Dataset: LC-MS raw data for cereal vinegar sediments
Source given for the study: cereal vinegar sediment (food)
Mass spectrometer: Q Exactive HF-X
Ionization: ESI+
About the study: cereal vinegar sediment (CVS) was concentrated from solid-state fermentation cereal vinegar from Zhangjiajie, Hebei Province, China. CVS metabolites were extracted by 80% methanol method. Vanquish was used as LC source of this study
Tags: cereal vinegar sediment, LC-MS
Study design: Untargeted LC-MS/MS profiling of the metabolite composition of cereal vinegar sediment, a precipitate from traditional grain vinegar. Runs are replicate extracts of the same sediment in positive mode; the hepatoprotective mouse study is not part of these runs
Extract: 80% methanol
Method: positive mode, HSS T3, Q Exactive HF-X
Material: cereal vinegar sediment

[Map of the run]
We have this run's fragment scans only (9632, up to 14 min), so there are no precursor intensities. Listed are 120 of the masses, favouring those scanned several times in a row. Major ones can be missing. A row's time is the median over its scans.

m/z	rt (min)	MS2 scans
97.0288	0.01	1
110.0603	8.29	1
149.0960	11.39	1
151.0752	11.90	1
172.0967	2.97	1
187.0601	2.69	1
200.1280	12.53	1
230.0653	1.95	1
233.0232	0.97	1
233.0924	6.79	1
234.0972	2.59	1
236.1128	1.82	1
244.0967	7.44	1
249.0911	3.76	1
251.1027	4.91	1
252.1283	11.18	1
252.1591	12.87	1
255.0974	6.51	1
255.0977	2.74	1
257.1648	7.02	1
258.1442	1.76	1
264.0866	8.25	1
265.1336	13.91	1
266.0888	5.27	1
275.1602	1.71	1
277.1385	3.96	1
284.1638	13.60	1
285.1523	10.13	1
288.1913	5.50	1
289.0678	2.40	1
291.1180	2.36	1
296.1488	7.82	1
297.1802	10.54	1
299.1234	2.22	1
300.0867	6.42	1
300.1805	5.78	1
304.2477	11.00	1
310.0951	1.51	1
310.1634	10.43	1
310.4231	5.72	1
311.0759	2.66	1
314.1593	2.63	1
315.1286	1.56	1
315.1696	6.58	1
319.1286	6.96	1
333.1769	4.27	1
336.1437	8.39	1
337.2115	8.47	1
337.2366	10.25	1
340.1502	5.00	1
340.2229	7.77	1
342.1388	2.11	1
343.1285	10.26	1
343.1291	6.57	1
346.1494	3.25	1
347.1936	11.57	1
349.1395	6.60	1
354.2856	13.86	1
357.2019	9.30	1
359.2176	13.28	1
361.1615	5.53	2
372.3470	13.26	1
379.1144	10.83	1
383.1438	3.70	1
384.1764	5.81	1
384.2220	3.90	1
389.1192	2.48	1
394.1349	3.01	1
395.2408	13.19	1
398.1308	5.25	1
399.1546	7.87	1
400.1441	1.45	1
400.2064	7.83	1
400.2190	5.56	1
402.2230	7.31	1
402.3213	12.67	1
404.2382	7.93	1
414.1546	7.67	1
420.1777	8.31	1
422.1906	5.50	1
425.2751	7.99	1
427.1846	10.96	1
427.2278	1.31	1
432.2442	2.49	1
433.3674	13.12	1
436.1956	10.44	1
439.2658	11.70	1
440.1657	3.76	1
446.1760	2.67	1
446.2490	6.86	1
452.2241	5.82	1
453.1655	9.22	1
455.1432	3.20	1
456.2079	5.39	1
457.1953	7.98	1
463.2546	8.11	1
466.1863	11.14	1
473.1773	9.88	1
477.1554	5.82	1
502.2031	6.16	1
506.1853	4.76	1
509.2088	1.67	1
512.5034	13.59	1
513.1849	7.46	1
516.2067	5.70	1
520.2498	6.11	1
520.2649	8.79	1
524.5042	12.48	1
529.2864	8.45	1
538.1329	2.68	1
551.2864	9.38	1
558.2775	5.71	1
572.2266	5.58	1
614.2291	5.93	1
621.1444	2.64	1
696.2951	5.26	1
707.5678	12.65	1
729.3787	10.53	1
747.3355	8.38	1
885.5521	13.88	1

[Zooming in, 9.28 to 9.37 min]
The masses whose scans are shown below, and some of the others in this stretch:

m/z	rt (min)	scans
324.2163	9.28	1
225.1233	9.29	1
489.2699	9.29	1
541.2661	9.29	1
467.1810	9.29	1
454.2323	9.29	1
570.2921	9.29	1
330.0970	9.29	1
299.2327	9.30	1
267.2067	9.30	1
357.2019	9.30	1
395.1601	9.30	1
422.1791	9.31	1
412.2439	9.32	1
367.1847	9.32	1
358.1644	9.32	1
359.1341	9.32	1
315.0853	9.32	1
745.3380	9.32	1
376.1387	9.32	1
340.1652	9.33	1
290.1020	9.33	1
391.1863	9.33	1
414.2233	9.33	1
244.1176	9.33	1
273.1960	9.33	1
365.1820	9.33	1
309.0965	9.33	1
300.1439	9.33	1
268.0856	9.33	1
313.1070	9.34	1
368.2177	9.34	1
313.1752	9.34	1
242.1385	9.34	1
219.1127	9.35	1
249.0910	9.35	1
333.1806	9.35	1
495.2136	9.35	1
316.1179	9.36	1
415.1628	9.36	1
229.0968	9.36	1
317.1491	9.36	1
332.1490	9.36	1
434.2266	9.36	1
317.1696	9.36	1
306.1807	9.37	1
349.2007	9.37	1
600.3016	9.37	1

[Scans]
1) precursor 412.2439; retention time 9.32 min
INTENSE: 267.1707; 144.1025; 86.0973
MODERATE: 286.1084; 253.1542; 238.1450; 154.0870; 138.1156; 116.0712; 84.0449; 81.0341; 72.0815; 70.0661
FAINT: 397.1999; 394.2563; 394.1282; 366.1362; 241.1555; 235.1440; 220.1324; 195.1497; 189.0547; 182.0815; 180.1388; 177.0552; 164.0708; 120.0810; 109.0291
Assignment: Tentatively CCCNC(=O)C1OC1C(=O)NC(C(=O)N1CCCC1C(=O)OCC)C(C)CC or a related isomer (C20H33N3O6, [M+H]+). Confidence 0.51.
Structure candidates for C20H33N3O6 [M+H]+, most likely first: 0.11 CCCNC(=O)C1OC1C(=O)NC(C(=O)N1CCCC1C(=O)OCC)C(C)CC; 0.89 none of these
Peak formulas, by exact mass: 267.1707 C14H23N2O3+; 241.1555 C12H21N2O3+; 238.1450 C13H20NO3+; 195.1497 C11H19N2O+; 189.0547 C11H9O3+; 182.0815 C9H12NO3+; 180.1388 C11H18NO+; 177.0552 C10H9O3+; 164.0708 C9H10NO2+; 154.0870 C8H12NO2+; 144.1025 C7H14NO2+; 120.0810 C8H10N+; 116.0712 C5H10NO2+; 109.0291 C6H5O2+; 86.0973 C5H12N+; 84.0449 C4H6NO+; 81.0341 C5H5O+; 72.0815 C4H10N+; 70.0661 C4H8N+

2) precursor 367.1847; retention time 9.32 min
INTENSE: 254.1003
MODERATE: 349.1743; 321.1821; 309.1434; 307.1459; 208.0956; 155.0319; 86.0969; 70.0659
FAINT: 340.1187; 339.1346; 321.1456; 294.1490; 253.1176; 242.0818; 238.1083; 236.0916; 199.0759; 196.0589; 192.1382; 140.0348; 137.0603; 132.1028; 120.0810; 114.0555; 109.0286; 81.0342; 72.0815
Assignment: Small ions: 140.0348 C6H6NO3+, 137.0603 C8H9O2+, 132.1028 C6H14NO2+, 120.0810 C8H10N+, 114.0555 C5H8NO2+, 109.0286 C6H5O2+, 86.0969 C5H12N+, 81.0342 C5H5O+, 72.0815 C4H10N+, 70.0659 C4H8N+. Often a marker: 86.0969 (leucine or isoleucine immonium); isomers are possible. Ranked ion formulas (unconfirmed): C16H28N2NaO6+, score 0.10.

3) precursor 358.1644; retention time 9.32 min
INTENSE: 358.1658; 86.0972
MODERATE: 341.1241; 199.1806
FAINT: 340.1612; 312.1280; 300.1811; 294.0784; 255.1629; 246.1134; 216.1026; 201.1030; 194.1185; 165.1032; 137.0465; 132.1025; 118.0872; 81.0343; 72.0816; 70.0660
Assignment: Best ion formula, uncertain: C20H24NO5+. The call may need more than this one scan. Confidence 0.69.
Peak formulas, by exact mass: 358.1658 precursor; 246.1134 C14H16NO3+; 86.0972 C5H12N+; 72.0816 C4H10N+; 70.0660 C4H8N+

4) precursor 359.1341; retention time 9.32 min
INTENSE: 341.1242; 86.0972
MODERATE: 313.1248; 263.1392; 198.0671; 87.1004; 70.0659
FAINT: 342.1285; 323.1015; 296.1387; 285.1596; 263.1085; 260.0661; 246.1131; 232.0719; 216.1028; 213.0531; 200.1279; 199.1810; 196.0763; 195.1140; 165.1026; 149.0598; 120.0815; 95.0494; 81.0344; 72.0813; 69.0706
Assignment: Best ion formula, uncertain: C17H19N4O5+.

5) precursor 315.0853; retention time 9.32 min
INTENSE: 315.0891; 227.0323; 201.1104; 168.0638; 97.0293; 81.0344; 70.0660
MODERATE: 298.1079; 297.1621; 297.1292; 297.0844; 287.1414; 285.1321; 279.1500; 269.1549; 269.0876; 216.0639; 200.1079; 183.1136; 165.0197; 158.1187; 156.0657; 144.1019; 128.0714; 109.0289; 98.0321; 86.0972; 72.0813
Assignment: Small ions: 158.1187 C8H16NO2+, 128.0714 C6H10NO2+, 109.0289 C6H5O2+, 97.0293 C5H5O2+, 86.0972 C5H12N+, 81.0344 C5H5O+, 72.0813 C4H10N+, 70.0660 C4H8N+. Often a marker: 86.0972 (leucine or isoleucine immonium), 70.0660 (proline immonium); isomers are possible.

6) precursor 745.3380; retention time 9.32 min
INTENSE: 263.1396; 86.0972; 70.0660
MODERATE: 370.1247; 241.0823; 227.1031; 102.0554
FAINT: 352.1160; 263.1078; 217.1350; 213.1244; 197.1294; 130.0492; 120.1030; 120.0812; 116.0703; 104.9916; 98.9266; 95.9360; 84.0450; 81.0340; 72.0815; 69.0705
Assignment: Ranked ion formulas (unconfirmed): C34H53N2O16+, score 0.56. Assuming C34H53N2O16+: fragment formulas: 370.1247 C27H16NO+, 263.1396 C14H19N2O3+, 263.1078 C18H15O2+, 241.0823 C10H13N2O5+, 227.1031 C10H15N2O4+, 197.1294 C10H17N2O2+, 120.0812 C8H10N+, 116.0703 C5H10NO2+, 102.0554 C4H8NO2+, 86.0972 C5H12N+, 84.0450 C4H6NO+, 81.0340 C5H5O+, 70.0660 C4H8N+, 69.0705 C5H9+.

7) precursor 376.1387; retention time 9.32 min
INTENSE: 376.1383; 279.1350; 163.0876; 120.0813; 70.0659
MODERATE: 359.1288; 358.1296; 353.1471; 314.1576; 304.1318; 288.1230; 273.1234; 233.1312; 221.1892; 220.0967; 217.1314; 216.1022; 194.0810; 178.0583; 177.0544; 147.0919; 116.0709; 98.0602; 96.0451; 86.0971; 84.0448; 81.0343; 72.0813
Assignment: Mass differences fit H2O to 358.1296. Small ions: 147.0919 C9H11N2+, 120.0813 C8H10N+, 116.0709 C5H10NO2+, 98.0602 C5H8NO+, 96.0451 C5H6NO+, 86.0971 C5H12N+, 84.0448 C4H6NO+, 81.0343 C5H5O+, 72.0813 C4H10N+, 70.0659 C4H8N+. Often a marker: 120.0813 (phenylalanine immonium), 86.0971 (leucine or isoleucine immonium), 70.0659 (proline immonium); isomers are possible.

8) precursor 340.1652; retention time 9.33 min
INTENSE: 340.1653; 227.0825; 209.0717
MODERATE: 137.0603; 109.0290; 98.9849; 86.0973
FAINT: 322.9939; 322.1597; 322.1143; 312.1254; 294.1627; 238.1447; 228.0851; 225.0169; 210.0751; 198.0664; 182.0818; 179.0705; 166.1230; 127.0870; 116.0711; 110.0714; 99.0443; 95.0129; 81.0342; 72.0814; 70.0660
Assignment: Likely formula C19H21N3O3 ([M+H]+, ion C19H22N3O3+). Confidence 0.84.
Peak formulas, by exact mass: 340.1653 precursor; 227.0825 C13H11N2O2+; 209.0717 C13H9N2O+; 198.0664 C11H8N3O+; 137.0603 C8H9O2+; 109.0290 C6H5O2+; 86.0973 C5H12N+; 81.0342 C5H5O+; 72.0814 C4H10N+; 70.0660 C4H8N+

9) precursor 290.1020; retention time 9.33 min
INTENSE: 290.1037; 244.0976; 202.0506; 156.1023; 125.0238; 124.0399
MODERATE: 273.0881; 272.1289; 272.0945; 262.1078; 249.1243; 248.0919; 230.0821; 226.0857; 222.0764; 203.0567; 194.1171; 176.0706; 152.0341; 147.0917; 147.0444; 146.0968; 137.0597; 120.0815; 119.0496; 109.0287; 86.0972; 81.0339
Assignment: Likely formula C15H15NO5 ([M+H]+, ion C15H16NO5+). Confidence 0.91.
Peak formulas, by exact mass: 290.1037 precursor; 262.1078 C14H16NO4+ (loss of CO); 248.0919 C13H14NO4+ (loss of C2H2O); 244.0976 C14H14NO3+ (loss of CH2O2); 230.0821 C13H12NO3+ (loss of C2H4O2); 222.0764 C11H12NO4+ (loss of C4H4O); 202.0506 C11H8NO3+ (loss of C4H8O2); 176.0706 C10H10NO2+; 152.0341 C7H6NO3+; 147.0444 C9H7O2+; 146.0968 C10H12N+; 137.0597 C8H9O2+; 125.0238 C6H5O3+; 124.0399 C6H6NO2+; 120.0815 C8H10N+; 119.0496 C8H7O+; 109.0287 C6H5O2+; 81.0339 C5H5O+

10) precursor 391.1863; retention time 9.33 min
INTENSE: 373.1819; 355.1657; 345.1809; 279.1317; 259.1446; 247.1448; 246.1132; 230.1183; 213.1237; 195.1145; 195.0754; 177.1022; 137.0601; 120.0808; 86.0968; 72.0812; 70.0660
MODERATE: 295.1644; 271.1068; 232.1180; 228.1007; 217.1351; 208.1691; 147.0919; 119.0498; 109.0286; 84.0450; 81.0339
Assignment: Best ion formula, uncertain: C20H27N2O6+. Confidence 0.67.
Peak formulas, by exact mass: 355.1657 C20H23N2O4+ (loss of 2 H2O); 271.1068 C12H17NO6+•; 259.1446 C15H19N2O2+; 247.1448 C14H19N2O2+; 246.1132 C14H16NO3+; 232.1180 C10H18NO5+; 230.1183 C14H16NO2+; 228.1007 C11H16O5+•; 217.1351 C13H17N2O+; 213.1237 C10H17N2O3+; 195.1145 C10H15N2O2+; 177.1022 C10H13N2O+; 147.0919 C9H11N2+; 137.0601 C8H9O2+; 120.0808 C8H10N+; 119.0498 C8H7O+; 109.0286 C6H5O2+; 86.0968 C5H12N+; 84.0450 C4H6NO+; 81.0339 C5H5O+; 72.0812 C4H10N+; 70.0660 C4H8N+

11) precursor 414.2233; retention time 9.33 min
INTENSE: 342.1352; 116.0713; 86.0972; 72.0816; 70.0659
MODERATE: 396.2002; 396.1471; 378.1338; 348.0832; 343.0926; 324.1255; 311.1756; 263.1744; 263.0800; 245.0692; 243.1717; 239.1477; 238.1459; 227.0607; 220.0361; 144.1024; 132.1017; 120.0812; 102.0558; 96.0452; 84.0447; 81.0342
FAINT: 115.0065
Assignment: Small ions: 144.1024 C7H14NO2+, 120.0812 C8H10N+, 116.0713 C5H10NO2+, 102.0558 C4H8NO2+, 96.0452 C5H6NO+, 86.0972 C5H12N+, 84.0447 C4H6NO+, 81.0342 C5H5O+, 72.0816 C4H10N+, 70.0659 C4H8N+. Often a marker: 120.0812 (phenylalanine immonium), 86.0972 (leucine or isoleucine immonium), 70.0659 (proline immonium); isomers are possible.

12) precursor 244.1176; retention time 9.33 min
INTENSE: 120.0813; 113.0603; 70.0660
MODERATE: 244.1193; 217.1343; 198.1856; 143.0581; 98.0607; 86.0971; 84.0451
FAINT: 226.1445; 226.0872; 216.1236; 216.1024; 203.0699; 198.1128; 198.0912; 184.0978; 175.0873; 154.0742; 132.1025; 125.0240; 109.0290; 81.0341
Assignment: The ion is C11H18NO5+. Confidence 0.98. Likely class: Carboxylic acids and derivatives.
Peak formulas, by exact mass: 244.1193 precursor; 216.1236 C10H18NO4+ (loss of CO); 198.1128 C10H16NO3+ (loss of CH2O2); 132.1025 C6H14NO2+; 125.0240 C6H5O3+; 120.0813 C8H10N+; 113.0603 C6H9O2+; 98.0607 C5H8NO+; 86.0971 C5H12N+; 84.0451 C4H6NO+; 81.0341 C5H5O+; 70.0660 C4H8N+

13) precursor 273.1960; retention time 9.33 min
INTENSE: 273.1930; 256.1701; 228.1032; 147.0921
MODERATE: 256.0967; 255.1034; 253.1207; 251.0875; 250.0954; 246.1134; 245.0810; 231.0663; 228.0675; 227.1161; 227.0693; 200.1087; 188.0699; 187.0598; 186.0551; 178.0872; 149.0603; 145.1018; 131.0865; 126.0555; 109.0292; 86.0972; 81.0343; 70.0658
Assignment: Mass differences fit NH3 to 256.1701. Small ions: 147.0921 C9H11N2+, 145.1018 C11H13+, 131.0865 C10H11+, 86.0972 C5H12N+, 81.0343 C5H5O+, 70.0658 C4H8N+. Often a marker: 86.0972 (leucine or isoleucine immonium), 70.0658 (proline immonium); isomers are possible.

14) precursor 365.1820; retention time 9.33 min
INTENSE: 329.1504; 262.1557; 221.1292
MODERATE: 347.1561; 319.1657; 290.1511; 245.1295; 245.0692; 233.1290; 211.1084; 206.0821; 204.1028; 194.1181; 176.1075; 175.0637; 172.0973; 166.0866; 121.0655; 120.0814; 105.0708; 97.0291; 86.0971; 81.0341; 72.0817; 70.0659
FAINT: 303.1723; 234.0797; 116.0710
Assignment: Mass differences fit C2H5NO2 to 290.1511. Small ions: 172.0973 C8H14NO3+, 121.0655 C8H9O+, 120.0814 C8H10N+, 116.0710 C5H10NO2+, 105.0708 C8H9+, 97.0291 C5H5O2+, 86.0971 C5H12N+, 81.0341 C5H5O+, 70.0659 C4H8N+. Often a marker: 120.0814 (phenylalanine immonium), 86.0971 (leucine or isoleucine immonium), 70.0659 (proline immonium); isomers are possible.

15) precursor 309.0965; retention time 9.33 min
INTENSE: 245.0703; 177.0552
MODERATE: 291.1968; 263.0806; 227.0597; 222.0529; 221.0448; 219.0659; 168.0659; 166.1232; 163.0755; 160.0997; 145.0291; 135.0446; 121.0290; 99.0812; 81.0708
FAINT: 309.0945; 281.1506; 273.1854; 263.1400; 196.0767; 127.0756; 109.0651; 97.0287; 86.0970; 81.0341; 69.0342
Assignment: Probably not a sample metabolite as such: calcium adduct ion, CaC9H21N2O7+. Confidence 0.55.

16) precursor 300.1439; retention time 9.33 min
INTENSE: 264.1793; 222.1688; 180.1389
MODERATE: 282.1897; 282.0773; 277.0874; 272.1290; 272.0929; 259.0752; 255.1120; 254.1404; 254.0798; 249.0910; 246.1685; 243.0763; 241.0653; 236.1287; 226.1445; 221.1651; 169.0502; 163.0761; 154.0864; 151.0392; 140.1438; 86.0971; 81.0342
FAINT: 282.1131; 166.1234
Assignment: Best ion formula, uncertain: C14H22NO6+. This ion alone may not settle the call. Some main peaks are unassigned, so the spectrum may be mixed.

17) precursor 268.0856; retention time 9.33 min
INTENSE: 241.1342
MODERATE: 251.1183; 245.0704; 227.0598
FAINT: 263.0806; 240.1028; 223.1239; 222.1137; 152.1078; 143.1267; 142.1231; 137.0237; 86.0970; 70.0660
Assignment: Probably not a sample metabolite as such: calcium adduct ion, CaC12H17N2ONa+. Confidence 0.54.

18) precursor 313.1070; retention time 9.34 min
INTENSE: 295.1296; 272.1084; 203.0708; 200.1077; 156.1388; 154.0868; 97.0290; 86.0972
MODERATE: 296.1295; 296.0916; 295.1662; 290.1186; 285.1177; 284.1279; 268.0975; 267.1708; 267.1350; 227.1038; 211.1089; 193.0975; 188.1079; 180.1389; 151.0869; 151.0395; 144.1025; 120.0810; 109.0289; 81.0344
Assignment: Small ions: 156.1388 C9H18NO+, 154.0868 C8H12NO2+, 151.0869 C8H11N2O+, 144.1025 C7H14NO2+, 120.0810 C8H10N+, 109.0289 C6H5O2+, 97.0290 C5H5O2+, 86.0972 C5H12N+. Often a marker: 86.0972 (leucine or isoleucine immonium); isomers are possible.

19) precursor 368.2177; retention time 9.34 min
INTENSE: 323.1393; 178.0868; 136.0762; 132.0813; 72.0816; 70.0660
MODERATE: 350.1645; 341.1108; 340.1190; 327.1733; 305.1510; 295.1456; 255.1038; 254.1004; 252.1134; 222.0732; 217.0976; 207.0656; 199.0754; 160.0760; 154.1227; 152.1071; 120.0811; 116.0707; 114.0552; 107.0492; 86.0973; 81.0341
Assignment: Best ion formula, uncertain: C18H30N3O5+. Confidence 0.57.
Peak formulas, by exact mass: 305.1510 C16H21N2O4+; 252.1134 C15H14N3O+; 207.0656 C11H11O4+; 199.0754 C13H11O2+; 178.0868 C10H12NO2+; 160.0760 C10H10NO+; 154.1227 C9H16NO+; 152.1071 C9H14NO+; 136.0762 C8H10NO+; 132.0813 C9H10N+; 120.0811 C8H10N+; 116.0707 C5H10NO2+; 114.0552 C5H8NO2+; 107.0492 C7H7O+; 86.0973 C5H12N+; 81.0341 C5H5O+; 72.0816 C4H10N+; 70.0660 C4H8N+

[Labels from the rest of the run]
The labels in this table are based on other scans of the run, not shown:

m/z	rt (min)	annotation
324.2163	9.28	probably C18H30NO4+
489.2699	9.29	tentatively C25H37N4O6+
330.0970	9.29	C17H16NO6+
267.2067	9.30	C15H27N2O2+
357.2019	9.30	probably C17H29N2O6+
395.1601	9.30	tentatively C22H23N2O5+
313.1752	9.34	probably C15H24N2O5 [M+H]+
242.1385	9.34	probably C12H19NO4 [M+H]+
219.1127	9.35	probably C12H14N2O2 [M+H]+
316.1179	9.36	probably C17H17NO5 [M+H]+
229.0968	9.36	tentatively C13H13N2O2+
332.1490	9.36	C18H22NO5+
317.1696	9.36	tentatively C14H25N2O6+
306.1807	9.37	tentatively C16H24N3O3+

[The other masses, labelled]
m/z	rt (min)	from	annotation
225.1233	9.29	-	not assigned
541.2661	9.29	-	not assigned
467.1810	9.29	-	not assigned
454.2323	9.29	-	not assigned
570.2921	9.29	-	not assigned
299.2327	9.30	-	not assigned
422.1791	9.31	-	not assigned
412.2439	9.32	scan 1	tentatively CCCNC(=O)C1OC1C(=O)NC(C(=O)N1CCCC1C(=O)OCC)C(C)CC or an isomer, C20H33N3O6 [M+H]+
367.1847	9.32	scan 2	not assigned
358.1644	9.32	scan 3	tentatively C20H24NO5+
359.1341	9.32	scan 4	tentatively C17H19N4O5+
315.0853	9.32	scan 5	not assigned
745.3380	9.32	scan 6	not assigned
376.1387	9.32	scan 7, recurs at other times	not assigned (perhaps background, or a peak's tail)
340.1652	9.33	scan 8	probably C19H21N3O3 [M+H]+
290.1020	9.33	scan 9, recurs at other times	probably C15H15NO5 [M+H]+ (perhaps background, or a peak's tail)
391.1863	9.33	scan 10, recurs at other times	tentatively C20H27N2O6+ (perhaps background, or a peak's tail)
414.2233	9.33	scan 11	not assigned
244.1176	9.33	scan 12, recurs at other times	C11H18NO5+ (perhaps background, or a peak's tail)
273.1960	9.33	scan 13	not assigned
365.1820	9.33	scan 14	not assigned
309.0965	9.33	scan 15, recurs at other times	probably a calcium adduct ion (perhaps background, or a peak's tail)
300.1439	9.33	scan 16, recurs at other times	tentatively C14H22NO6+ (the spectrum may be mixed) (perhaps background, or a peak's tail)
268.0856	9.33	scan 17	probably a calcium adduct ion
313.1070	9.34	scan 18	not assigned
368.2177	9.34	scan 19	tentatively C18H30N3O5+
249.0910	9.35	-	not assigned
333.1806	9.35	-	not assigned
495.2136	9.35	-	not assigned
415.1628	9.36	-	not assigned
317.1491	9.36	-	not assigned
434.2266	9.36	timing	probably [M+Na]+ of the molecule that gives 412.2439 (C20H33N3O6)
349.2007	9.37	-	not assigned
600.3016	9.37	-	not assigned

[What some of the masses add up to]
- At 9.32 min, 2 masses probably come from one molecule, tentatively CCCNC(=O)C1OC1C(=O)NC(C(=O)N1CCCC1C(=O)OCC)C(C)CC or an isomer (C20H33N3O6): 412.2439 [M+H]+ and 434.2266 [M+Na]+.